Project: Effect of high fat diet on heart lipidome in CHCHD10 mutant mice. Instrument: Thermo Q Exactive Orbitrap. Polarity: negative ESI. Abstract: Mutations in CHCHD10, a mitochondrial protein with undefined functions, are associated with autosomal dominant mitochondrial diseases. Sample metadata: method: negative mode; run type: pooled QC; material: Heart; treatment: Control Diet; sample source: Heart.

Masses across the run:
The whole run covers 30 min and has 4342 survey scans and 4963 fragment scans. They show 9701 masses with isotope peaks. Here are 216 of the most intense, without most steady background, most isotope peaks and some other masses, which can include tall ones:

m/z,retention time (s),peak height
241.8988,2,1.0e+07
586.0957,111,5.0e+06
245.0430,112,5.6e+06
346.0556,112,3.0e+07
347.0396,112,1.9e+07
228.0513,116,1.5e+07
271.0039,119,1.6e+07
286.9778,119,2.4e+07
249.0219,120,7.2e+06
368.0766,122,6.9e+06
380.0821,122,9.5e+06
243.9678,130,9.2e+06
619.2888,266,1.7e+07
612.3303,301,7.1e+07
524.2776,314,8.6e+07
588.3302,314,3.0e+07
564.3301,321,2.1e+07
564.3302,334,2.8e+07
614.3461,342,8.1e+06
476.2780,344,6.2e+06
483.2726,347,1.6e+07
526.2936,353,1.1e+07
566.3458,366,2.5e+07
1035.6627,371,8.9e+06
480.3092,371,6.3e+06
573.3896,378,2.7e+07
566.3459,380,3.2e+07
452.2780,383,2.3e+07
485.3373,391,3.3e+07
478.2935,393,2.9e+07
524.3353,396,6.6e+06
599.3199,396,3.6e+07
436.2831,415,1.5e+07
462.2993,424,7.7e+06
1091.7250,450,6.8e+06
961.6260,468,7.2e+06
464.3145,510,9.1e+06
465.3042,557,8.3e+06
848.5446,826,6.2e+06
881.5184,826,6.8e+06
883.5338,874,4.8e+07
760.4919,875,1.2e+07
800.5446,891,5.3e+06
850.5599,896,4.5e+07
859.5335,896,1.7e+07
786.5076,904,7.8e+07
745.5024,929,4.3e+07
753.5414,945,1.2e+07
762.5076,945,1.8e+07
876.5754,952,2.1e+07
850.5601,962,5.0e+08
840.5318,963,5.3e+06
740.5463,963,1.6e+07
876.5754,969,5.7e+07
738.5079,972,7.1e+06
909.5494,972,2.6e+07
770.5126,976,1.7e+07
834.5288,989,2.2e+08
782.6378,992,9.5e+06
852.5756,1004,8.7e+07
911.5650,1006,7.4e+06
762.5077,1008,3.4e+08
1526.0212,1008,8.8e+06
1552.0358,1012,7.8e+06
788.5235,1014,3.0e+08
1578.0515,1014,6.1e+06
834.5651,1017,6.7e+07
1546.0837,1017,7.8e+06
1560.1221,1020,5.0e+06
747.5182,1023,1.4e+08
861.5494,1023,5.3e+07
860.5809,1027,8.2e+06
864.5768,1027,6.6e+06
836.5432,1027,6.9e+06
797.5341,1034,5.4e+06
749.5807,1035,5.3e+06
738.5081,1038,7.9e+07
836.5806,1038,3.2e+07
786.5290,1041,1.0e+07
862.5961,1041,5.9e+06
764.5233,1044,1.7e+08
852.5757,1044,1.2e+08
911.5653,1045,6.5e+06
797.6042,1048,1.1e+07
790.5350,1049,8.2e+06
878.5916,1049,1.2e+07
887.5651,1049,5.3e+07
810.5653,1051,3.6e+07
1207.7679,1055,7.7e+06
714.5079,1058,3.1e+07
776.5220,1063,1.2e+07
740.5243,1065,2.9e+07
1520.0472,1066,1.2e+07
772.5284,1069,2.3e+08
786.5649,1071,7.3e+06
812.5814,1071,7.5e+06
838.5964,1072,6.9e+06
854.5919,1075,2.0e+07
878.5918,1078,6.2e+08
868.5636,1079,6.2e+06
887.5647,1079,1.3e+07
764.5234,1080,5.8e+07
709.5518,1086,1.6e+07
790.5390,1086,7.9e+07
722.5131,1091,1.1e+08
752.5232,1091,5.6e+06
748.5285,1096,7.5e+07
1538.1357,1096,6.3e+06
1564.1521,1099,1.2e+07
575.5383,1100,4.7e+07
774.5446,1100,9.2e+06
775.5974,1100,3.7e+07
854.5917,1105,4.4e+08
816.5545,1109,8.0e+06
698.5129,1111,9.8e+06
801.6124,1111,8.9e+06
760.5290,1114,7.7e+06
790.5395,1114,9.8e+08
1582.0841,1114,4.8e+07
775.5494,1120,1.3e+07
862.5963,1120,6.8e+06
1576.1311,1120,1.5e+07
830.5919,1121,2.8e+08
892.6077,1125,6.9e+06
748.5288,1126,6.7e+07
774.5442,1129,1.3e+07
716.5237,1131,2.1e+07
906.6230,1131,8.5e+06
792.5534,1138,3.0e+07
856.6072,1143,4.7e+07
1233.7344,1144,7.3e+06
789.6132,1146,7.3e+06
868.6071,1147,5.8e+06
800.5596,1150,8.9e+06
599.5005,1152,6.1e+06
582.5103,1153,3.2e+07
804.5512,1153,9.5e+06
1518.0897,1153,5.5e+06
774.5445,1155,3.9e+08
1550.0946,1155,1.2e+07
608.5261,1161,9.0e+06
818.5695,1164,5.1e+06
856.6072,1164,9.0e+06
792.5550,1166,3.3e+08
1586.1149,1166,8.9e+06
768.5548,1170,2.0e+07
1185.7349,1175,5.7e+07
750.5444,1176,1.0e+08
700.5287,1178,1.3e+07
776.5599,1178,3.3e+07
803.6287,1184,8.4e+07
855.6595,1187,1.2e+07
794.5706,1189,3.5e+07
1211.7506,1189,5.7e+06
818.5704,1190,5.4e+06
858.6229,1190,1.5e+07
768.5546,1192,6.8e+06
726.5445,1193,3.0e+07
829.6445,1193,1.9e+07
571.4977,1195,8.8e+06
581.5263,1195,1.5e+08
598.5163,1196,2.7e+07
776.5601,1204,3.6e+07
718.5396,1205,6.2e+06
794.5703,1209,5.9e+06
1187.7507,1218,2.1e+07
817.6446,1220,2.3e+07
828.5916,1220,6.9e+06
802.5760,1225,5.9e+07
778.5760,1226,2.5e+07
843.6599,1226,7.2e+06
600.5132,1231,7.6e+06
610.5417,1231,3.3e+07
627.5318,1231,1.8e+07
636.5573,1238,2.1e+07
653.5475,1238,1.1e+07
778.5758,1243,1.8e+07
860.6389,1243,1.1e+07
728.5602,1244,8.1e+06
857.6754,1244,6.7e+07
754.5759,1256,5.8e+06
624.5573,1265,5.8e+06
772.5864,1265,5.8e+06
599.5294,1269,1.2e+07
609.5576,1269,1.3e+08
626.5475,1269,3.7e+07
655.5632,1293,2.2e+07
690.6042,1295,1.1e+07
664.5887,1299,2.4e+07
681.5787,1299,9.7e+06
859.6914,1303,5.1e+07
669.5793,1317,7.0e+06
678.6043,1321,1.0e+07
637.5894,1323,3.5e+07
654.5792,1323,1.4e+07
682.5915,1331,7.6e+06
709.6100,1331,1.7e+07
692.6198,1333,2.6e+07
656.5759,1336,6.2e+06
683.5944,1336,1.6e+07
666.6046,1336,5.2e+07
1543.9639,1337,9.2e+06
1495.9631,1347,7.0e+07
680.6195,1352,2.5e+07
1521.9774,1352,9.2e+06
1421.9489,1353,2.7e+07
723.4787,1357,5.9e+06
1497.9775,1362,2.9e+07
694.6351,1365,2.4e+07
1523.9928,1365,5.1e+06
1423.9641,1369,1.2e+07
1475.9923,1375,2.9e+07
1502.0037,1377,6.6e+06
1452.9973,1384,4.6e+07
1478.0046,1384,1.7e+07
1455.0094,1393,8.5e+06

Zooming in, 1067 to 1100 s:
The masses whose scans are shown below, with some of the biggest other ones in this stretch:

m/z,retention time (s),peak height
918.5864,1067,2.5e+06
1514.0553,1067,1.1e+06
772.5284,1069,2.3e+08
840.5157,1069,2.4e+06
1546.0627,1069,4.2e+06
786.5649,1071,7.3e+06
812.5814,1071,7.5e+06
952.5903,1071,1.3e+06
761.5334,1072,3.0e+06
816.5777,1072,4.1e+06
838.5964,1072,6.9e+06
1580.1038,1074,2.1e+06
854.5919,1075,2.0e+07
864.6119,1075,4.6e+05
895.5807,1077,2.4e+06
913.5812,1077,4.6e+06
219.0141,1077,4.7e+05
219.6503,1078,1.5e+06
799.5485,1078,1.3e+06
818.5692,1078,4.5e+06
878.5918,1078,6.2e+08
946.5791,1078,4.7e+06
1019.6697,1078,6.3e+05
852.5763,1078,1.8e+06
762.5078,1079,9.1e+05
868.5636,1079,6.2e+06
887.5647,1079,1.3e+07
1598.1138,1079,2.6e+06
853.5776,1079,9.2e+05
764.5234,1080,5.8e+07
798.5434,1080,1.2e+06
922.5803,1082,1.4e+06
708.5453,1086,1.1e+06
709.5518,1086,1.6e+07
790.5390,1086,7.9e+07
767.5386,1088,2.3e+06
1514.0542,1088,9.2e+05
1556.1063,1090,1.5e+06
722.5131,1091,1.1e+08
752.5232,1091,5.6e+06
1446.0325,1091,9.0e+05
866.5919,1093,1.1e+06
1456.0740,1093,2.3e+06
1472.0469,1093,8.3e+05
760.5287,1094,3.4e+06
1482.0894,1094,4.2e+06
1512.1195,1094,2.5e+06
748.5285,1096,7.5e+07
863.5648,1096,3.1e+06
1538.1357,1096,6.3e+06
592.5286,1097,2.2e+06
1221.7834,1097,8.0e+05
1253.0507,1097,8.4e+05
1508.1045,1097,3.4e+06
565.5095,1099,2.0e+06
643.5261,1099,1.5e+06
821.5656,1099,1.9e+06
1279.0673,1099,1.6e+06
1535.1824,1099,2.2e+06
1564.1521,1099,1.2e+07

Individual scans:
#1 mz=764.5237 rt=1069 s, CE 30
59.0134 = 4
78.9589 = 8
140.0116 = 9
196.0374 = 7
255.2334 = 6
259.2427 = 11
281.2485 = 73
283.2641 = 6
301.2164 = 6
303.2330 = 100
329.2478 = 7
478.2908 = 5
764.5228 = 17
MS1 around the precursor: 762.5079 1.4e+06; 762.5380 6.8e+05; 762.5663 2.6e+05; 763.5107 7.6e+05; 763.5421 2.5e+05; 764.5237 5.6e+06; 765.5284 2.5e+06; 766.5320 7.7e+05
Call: Level 3: PE 18:1_20:4 | C43H76NO8P | [M-H]-.
Peak assignments:
  78.9589 = O3P-
  140.0116 = C2H7NO4P-
  196.0374 = C5H11NO5P-
  255.2334 = C16H31O2-
  259.2427 = C19H31-
  281.2485 = C18H33O2-
  283.2641 = C18H35O2-
  301.2164 = C20H29O2-
  303.2330 = C20H31O2-
  329.2478 = C22H33O2-
  764.5228 = precursor

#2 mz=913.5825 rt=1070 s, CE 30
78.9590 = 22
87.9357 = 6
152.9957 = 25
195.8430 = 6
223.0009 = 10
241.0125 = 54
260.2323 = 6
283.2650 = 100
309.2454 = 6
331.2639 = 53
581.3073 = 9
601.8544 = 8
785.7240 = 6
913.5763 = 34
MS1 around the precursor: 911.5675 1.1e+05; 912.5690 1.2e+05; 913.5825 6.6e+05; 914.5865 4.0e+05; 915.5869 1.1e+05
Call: [M-H]- of PI 18:0_22:4, C49H87O13P (rule-based lipid annotation).
Peak assignments:
  78.9590 = O3P-
  152.9957 = C3H6O5P-
  223.0009 = C6H8O7P-
  241.0125 = C6H10O8P-
  283.2650 = C18H35O2-
  331.2639 = C22H35O2-
  913.5763 = precursor

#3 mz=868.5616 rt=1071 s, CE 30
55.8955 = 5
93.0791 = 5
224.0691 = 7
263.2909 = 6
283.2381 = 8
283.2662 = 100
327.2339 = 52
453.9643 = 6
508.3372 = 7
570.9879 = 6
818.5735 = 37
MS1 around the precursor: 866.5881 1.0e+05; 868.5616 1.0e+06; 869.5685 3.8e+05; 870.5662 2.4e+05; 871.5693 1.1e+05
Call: Best ion formula, uncertain: C48H84ClNO8P-.

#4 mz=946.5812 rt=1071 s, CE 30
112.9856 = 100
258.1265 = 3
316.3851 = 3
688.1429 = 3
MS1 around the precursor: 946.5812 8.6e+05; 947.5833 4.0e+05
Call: Comes out with scan 3, and the two masses fit one molecule, C48H84NO8P, as [M+Cl]- there and [M+CF3COO]- here. From this scan alone: Ion formula C50H86NNaO12P-; adduct and structure open. This ion alone may not settle the call.
Peak assignments:
  112.9856 = C2H2NaO4-

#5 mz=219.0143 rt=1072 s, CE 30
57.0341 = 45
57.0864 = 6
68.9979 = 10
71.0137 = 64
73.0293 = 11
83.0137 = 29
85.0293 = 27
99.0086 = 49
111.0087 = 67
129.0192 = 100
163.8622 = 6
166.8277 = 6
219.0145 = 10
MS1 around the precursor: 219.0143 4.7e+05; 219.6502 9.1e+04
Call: Ion formula C7H7O8-; adduct and structure open.
Peak assignments:
  57.0341 = C3H5O-
  68.9979 = C3HO2-
  71.0137 = C3H3O2-
  73.0293 = C3H5O2-
  83.0137 = C4H3O2-
  85.0293 = C4H5O2-
  99.0086 = C4H3O3-
  111.0087 = C5H3O3-
  129.0192 = C5H5O4- loss of C2H2O4
  219.0145 = precursor

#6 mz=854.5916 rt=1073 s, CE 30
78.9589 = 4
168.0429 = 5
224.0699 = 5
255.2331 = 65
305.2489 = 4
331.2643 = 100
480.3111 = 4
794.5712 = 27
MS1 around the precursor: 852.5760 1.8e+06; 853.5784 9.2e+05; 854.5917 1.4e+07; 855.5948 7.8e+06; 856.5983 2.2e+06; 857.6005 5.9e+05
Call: [M+HCOO]- of PC 16:0_22:4, C46H84NO8P (rule-based lipid annotation).
Peak assignments:
  168.0429 = C4H11NO4P-
  224.0699 = C7H15NO5P-
  255.2331 = C16H31O2-
  331.2643 = C22H35O2-
  794.5712 = C45H81NO8P- loss of C2H4O2

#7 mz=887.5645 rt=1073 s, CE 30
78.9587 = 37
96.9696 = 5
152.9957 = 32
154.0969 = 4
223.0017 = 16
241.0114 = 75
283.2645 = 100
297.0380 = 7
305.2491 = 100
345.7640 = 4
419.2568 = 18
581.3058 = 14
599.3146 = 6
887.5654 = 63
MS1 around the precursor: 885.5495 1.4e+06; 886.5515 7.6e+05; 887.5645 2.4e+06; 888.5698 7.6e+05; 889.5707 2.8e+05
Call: PI 18:0_20:3, C47H85O13P, [M-H]-; phosphatidylinositol by its class-specific fragments.
Peak assignments:
  78.9587 = O3P-
  96.9696 = H2O4P-
  152.9957 = C3H6O5P-
  223.0017 = C6H8O7P-
  241.0114 = C6H10O8P-
  283.2645 = C18H35O2-
  297.0380 = C9H14O9P-
  305.2491 = C20H33O2-
  419.2568 = C21H40O6P-
  887.5654 = precursor

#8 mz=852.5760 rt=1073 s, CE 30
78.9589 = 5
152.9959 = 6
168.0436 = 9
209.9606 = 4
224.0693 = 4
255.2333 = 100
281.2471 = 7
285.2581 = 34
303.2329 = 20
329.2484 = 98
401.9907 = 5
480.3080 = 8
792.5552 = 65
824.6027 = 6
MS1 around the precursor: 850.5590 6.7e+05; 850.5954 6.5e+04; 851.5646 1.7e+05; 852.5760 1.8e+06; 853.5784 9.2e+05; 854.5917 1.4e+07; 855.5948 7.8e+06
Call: The fragments point to phosphatidylcholine: PC 16:0_22:5, C46H82NO8P, [M+HCOO]-.
Peak assignments:
  78.9589 = O3P-
  152.9959 = C3H6O5P-
  168.0436 = C4H11NO4P-
  224.0693 = C7H15NO5P-
  255.2333 = C16H31O2-
  285.2581 = C21H33-
  303.2329 = C20H31O2-
  329.2484 = C22H33O2-
  480.3080 = C23H47NO7P-
  792.5552 = C45H79NO8P- loss of C2H4O2

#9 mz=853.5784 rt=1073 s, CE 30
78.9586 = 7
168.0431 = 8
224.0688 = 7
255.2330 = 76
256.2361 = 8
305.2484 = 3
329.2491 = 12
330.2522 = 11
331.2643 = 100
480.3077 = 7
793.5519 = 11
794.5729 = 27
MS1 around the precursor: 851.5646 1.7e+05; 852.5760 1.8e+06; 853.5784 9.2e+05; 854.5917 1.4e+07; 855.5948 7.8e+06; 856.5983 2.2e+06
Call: A weak lead: PC 38:5, C46H82NO8P, [M+HCOO]-. The selected precursor is its M+1 isotope peak.

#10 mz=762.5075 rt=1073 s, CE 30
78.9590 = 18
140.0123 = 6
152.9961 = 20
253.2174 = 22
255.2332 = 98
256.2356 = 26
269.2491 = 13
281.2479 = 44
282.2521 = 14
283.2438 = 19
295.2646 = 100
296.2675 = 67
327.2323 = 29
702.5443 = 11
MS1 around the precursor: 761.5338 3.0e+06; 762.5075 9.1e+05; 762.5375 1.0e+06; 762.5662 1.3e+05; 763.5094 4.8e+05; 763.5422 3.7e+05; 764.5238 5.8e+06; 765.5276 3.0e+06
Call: Likely formula C43H74NO8P ([M-H]-, ion C43H73NO8P-). Likely class: Glycerophospholipids. The spectrum may be mixed.
Peak assignments:
  78.9590 = O3P-
  140.0123 = C2H7NO4P-
  152.9961 = C3H6O5P-
  253.2174 = C16H29O2-
  255.2332 = C16H31O2-
  269.2491 = C17H33O2-
  281.2479 = C18H33O2-
  283.2438 = C21H31-
  295.2646 = C19H35O2-
  327.2323 = C22H31O2-

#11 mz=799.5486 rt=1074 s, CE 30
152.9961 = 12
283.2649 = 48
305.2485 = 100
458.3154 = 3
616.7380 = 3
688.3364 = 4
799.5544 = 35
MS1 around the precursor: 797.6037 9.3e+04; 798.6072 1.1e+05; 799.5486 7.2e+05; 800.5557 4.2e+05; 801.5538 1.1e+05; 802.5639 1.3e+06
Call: Level 3: PG 18:0_20:3 | C44H81O10P | [M-H]-.
Peak assignments:
  152.9961 = C3H6O5P-
  283.2649 = C18H35O2-
  305.2485 = C20H33O2-
  799.5544 = precursor

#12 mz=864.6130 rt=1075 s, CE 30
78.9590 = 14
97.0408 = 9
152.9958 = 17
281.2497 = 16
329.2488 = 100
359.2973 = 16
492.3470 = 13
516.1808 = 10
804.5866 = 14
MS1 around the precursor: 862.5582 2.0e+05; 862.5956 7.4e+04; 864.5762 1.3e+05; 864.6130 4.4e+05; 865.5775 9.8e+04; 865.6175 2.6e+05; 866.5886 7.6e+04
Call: Likely formula C48H86NO7P ([M+HCOO]-, ion C49H87NO9P-). Likely class: Glycerophospholipids.
Peak assignments:
  78.9590 = O3P-
  152.9958 = C3H6O5P-
  329.2488 = C22H33O2-
  492.3470 = C25H51NO6P-

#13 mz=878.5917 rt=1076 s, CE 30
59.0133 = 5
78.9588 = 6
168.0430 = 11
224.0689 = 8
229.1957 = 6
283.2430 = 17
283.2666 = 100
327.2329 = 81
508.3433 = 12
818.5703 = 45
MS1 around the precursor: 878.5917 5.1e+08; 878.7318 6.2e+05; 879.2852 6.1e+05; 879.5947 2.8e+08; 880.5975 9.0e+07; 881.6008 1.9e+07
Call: Appears at about the same time as scan 3, and the two masses fit one molecule, C48H84NO8P, as [M+Cl]- there and [M+HCOO]- here. So this ion is probably C49H85NO10P-.
Peak assignments:
  59.0133 = C2H3O2-
  78.9588 = O3P-
  168.0430 = C4H11NO4P-
  224.0689 = C7H15NO5P-
  229.1957 = C17H25-
  283.2430 = C21H31-
  327.2329 = C22H31O2-
  508.3433 = C32H46NO4-
  818.5703 = C47H81NO8P- loss of C2H4O2

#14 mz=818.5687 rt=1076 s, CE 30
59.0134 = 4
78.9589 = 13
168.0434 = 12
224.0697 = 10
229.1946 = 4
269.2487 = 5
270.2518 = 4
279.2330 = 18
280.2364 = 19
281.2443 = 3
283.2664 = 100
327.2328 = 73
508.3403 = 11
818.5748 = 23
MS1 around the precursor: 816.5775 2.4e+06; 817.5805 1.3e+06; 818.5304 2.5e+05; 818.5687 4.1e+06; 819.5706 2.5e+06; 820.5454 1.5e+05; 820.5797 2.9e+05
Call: Ion formula C47H81NO8P-; adduct and structure open. Likely class: Glycerophospholipids.
Peak assignments:
  59.0134 = C2H3O2-
  78.9589 = O3P-
  168.0434 = C4H11NO4P-
  224.0697 = C7H15NO5P-
  269.2487 = C17H33O2-
  279.2330 = C18H31O2-
  327.2328 = C22H31O2-
  508.3403 = C25H51NO7P-
  818.5748 = precursor

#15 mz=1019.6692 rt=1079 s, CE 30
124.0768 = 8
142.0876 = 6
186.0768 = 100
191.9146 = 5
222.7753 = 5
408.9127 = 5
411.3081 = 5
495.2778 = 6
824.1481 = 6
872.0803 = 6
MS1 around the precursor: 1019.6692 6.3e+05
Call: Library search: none. No confident formula.

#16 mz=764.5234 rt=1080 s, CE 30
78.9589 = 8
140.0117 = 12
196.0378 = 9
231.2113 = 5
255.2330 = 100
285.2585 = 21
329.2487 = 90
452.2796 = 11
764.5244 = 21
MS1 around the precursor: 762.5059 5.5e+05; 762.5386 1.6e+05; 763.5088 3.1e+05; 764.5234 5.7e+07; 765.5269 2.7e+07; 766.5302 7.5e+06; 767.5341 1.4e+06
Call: The fragments point to phosphatidylethanolamine: PE 16:0_22:5, C43H76NO8P, [M-H]-.
Peak assignments:
  78.9589 = O3P-
  140.0117 = C2H7NO4P-
  196.0378 = C5H11NO5P-
  231.2113 = C17H27-
  255.2330 = C16H31O2-
  285.2585 = C21H33-
  329.2487 = C22H33O2-
  764.5244 = precursor

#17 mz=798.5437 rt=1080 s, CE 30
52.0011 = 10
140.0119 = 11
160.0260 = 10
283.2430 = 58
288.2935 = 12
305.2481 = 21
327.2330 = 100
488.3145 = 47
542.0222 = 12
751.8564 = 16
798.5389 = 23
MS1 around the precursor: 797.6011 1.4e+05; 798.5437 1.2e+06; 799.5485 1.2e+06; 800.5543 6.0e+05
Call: A weak lead: PE O-42:9, C47H78NO7P, [M-H]-.
Peak assignments:
  140.0119 = C2H7NO4P-
  283.2430 = C21H31-
  305.2481 = C20H33O2-
  327.2330 = C22H31O2-
  488.3145 = C25H47NO6P-
  798.5389 = precursor

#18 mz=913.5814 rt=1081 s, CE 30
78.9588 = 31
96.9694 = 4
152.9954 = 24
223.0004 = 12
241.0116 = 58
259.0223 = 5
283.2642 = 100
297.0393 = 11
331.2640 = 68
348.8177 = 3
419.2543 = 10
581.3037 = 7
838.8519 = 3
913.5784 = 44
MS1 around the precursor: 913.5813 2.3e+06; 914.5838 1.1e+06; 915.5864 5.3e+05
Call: The fragments point to phosphatidylinositol: PI 18:0_22:4, C49H87O13P, [M-H]-.
Peak assignments:
  78.9588 = O3P-
  96.9694 = H2O4P-
  152.9954 = C3H6O5P-
  223.0004 = C6H8O7P-
  241.0116 = C6H10O8P-
  259.0223 = C6H12O9P-
  283.2642 = C18H35O2-
  331.2640 = C22H35O2-
  913.5784 = precursor

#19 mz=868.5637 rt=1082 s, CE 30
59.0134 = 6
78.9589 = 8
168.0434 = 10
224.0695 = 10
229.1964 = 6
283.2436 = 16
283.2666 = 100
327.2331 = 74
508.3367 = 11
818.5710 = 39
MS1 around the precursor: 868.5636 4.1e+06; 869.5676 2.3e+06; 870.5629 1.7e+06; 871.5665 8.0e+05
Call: Best ion formula, uncertain: C48H84ClNO8P-.

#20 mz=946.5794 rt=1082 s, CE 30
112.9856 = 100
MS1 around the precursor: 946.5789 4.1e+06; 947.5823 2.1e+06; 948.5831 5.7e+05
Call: Elutes with scan 3, and together they fit one molecule, C48H84NO8P, as [M+Cl]- there and [M+CF3COO]- here. From this scan alone: Ion formula C50H86NNaO12P-; adduct and structure open. This ion alone may not settle the call.
Peak assignments:
  112.9856 = C2H2NaO4-

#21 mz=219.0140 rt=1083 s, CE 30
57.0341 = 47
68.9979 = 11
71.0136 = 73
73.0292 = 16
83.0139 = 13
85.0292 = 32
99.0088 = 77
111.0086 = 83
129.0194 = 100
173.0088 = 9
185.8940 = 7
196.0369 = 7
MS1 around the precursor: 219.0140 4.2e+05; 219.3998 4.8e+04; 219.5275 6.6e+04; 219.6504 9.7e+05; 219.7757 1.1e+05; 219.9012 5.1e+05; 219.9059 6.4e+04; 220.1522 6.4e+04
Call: Ion formula C7H7O8-; adduct and structure open.
Peak assignments:
  57.0341 = C3H5O-
  68.9979 = C3HO2-
  71.0136 = C3H3O2-
  73.0292 = C3H5O2-
  83.0139 = C4H3O2-
  85.0292 = C4H5O2-
  99.0088 = C4H3O3-
  111.0086 = C5H3O3-
  129.0194 = C5H5O4- loss of C2H2O4
  173.0088 = C6H5O6- loss of CH2O2

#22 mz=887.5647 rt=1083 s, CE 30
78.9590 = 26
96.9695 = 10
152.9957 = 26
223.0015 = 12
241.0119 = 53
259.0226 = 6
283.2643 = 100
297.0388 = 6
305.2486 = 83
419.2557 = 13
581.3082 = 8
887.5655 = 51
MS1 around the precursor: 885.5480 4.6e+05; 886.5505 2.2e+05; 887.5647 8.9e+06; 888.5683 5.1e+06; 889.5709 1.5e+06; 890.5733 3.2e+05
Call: Level 3: PI 18:0_20:3 | C47H85O13P | [M-H]-.
Peak assignments:
  78.9590 = O3P-
  96.9695 = H2O4P-
  152.9957 = C3H6O5P-
  223.0015 = C6H8O7P-
  241.0119 = C6H10O8P-
  259.0226 = C6H12O9P-
  283.2643 = C18H35O2-
  297.0388 = C9H14O9P-
  305.2486 = C20H33O2-
  419.2557 = C21H40O6P-
  581.3082 = C27H50O11P-
  887.5655 = precursor

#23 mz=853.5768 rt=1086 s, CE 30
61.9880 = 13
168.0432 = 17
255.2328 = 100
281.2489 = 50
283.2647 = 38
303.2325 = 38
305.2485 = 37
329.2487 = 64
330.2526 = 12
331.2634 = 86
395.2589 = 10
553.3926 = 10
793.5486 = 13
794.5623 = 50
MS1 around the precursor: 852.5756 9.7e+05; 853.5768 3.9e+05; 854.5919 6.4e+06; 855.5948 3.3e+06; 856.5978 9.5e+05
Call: Ion formula C47H83NO10P-; adduct and structure open. Likely class: Glycerophospholipids. The selected precursor is its M+1 isotope peak.

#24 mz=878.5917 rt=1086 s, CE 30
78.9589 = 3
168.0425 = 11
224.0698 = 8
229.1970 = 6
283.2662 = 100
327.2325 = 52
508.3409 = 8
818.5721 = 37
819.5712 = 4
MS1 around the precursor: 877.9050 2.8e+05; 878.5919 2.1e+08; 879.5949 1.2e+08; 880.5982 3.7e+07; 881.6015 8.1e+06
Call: This mass peaks at the same time as that of scan 3, and together they fit one molecule, C48H84NO8P, as [M+Cl]- there and [M+HCOO]- here. The ion is then C49H85NO10P-.

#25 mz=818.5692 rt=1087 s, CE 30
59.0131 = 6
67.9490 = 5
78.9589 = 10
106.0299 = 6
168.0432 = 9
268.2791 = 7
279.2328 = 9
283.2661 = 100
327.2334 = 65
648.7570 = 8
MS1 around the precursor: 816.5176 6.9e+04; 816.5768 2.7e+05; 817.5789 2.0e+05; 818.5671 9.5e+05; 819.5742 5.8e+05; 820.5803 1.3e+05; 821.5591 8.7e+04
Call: Ion formula C47H81NO8P-; adduct and structure open.

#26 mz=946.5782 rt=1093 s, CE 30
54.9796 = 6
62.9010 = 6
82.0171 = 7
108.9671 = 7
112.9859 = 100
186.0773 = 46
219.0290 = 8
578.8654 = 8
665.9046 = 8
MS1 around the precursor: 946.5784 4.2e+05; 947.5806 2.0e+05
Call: This mass peaks at the same time as that of scan 3, and the two masses fit one molecule, C48H84NO8P, as [M+Cl]- there and [M+CF3COO]- here. Without that clue: Best ion formula, uncertain: C50H86NNaO12P-. This ion alone may not settle the call.
Peak assignments:
  54.9796 = NaO2-
  112.9859 = C2H2NaO4-
  186.0773 = C8H12NO4-
  219.0290 = C11H7O5-

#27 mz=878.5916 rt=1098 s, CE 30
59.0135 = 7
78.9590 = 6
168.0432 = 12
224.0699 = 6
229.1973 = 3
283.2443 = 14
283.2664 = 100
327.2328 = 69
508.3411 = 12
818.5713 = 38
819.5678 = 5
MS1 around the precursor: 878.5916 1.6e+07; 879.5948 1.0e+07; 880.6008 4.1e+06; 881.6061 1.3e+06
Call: This mass peaks at the same time as that of scan 3, and the two masses fit one molecule, C48H84NO8P, as [M+Cl]- there and [M+HCOO]- here. That would make the ion C49H85NO10P-.
Peak assignments:
  59.0135 = C2H3O2-
  78.9590 = O3P-
  168.0432 = C4H11NO4P-
  224.0699 = C7H15NO5P-
  327.2328 = C22H31O2-
  508.3411 = C25H51NO7P-
  818.5713 = C47H81NO8P- loss of C2H4O2

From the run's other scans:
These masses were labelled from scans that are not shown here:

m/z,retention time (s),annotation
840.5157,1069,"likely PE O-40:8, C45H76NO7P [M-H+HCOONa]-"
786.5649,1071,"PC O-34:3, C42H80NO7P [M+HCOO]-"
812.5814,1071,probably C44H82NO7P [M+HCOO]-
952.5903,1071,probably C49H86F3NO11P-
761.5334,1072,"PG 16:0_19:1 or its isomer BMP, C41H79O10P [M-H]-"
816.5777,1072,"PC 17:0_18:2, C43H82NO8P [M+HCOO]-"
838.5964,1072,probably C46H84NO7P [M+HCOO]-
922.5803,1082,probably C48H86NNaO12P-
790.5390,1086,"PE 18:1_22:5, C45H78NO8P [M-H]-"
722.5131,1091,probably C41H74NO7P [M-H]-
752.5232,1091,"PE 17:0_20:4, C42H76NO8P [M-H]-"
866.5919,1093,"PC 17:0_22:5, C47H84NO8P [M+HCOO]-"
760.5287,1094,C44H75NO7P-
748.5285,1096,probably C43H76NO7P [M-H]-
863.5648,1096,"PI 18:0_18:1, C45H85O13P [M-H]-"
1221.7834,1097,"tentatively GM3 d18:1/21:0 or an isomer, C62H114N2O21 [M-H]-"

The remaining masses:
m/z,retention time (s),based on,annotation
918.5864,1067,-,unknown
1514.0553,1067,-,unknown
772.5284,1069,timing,probably [M-H]- of the molecule that gives 840.5157 (likely PE O-40:8)
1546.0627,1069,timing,probably [2M-H]- of the molecule that gives 840.5157 (likely PE O-40:8)
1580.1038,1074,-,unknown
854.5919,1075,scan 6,"PC 16:0_22:4, C46H84NO8P [M+HCOO]-"
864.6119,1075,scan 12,probably C48H86NO7P [M+HCOO]-
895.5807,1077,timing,probably [M+NO3]- of the molecule that gives 878.5918 (C48H84NO8P)
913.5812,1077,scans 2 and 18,"PI 18:0_22:4, C49H87O13P [M-H]-"
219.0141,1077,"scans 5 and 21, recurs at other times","C7H7O8- (perhaps background, or a peak's tail)"
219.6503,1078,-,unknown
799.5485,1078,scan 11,"PG 18:0_20:3 or its isomer BMP, C44H81O10P [M-H]-"
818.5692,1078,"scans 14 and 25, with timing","C47H81NO8P-, probably an in-source fragment of the molecule that gives 878.5918 (C48H84NO8P)"
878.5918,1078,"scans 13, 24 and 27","C49H85NO10P-, which with 868.5636, 895.5807, 946.5791 and 818.5692 fits [M+HCOO]- of C48H84NO8P"
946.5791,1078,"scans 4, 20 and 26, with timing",probably [M+HCOO+HCOONa]- of the molecule that gives 878.5918 (C48H84NO8P)
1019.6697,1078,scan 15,unknown
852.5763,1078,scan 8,"PC 16:0_22:5, C46H82NO8P [M+HCOO]-"
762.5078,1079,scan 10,probably C43H74NO8P [M-H]- (the spectrum may be mixed)
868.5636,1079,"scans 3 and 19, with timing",probably [M+Cl]- of the molecule that gives 878.5918 (C48H84NO8P)
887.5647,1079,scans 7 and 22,"PI 18:0_20:3, C47H85O13P [M-H]-"
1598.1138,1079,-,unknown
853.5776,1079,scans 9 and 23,perhaps an isotope peak of C47H83NO10P-
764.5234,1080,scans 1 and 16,"PE 18:1_20:4, C43H76NO8P [M-H]-"
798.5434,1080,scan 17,"tentatively PE O-42:9, C47H78NO7P [M-H]-"
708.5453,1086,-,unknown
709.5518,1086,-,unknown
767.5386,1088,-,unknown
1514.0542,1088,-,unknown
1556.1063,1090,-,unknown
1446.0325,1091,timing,probably [2M-H]- of the molecule that gives 722.5131 (C41H74NO7P)
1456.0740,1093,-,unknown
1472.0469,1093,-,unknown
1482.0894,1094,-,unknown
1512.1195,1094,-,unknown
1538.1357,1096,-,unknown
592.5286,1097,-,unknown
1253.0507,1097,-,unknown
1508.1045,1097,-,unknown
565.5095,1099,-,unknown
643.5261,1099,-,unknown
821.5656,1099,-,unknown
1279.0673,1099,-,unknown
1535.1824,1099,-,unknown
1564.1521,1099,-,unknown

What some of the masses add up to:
- At 1069 s, 3 masses probably come from one molecule, likely PE O-40:8 (C45H76NO7P): 840.5157 [M-H+HCOONa]-, 772.5284 [M-H]- and 1546.0627 [2M-H]-.
- At 1078 s, 5 masses probably come from one molecule, C48H84NO8P: 878.5918 [M+HCOO]-, 868.5636 [M+Cl]-, 895.5807 [M+NO3]-, 946.5791 [M+HCOO+HCOONa]- and 818.5692 fragment.
- At 1091 s, 2 masses probably come from one molecule, C41H74NO7P: 722.5131 [M-H]- and 1446.0325 [2M-H]-.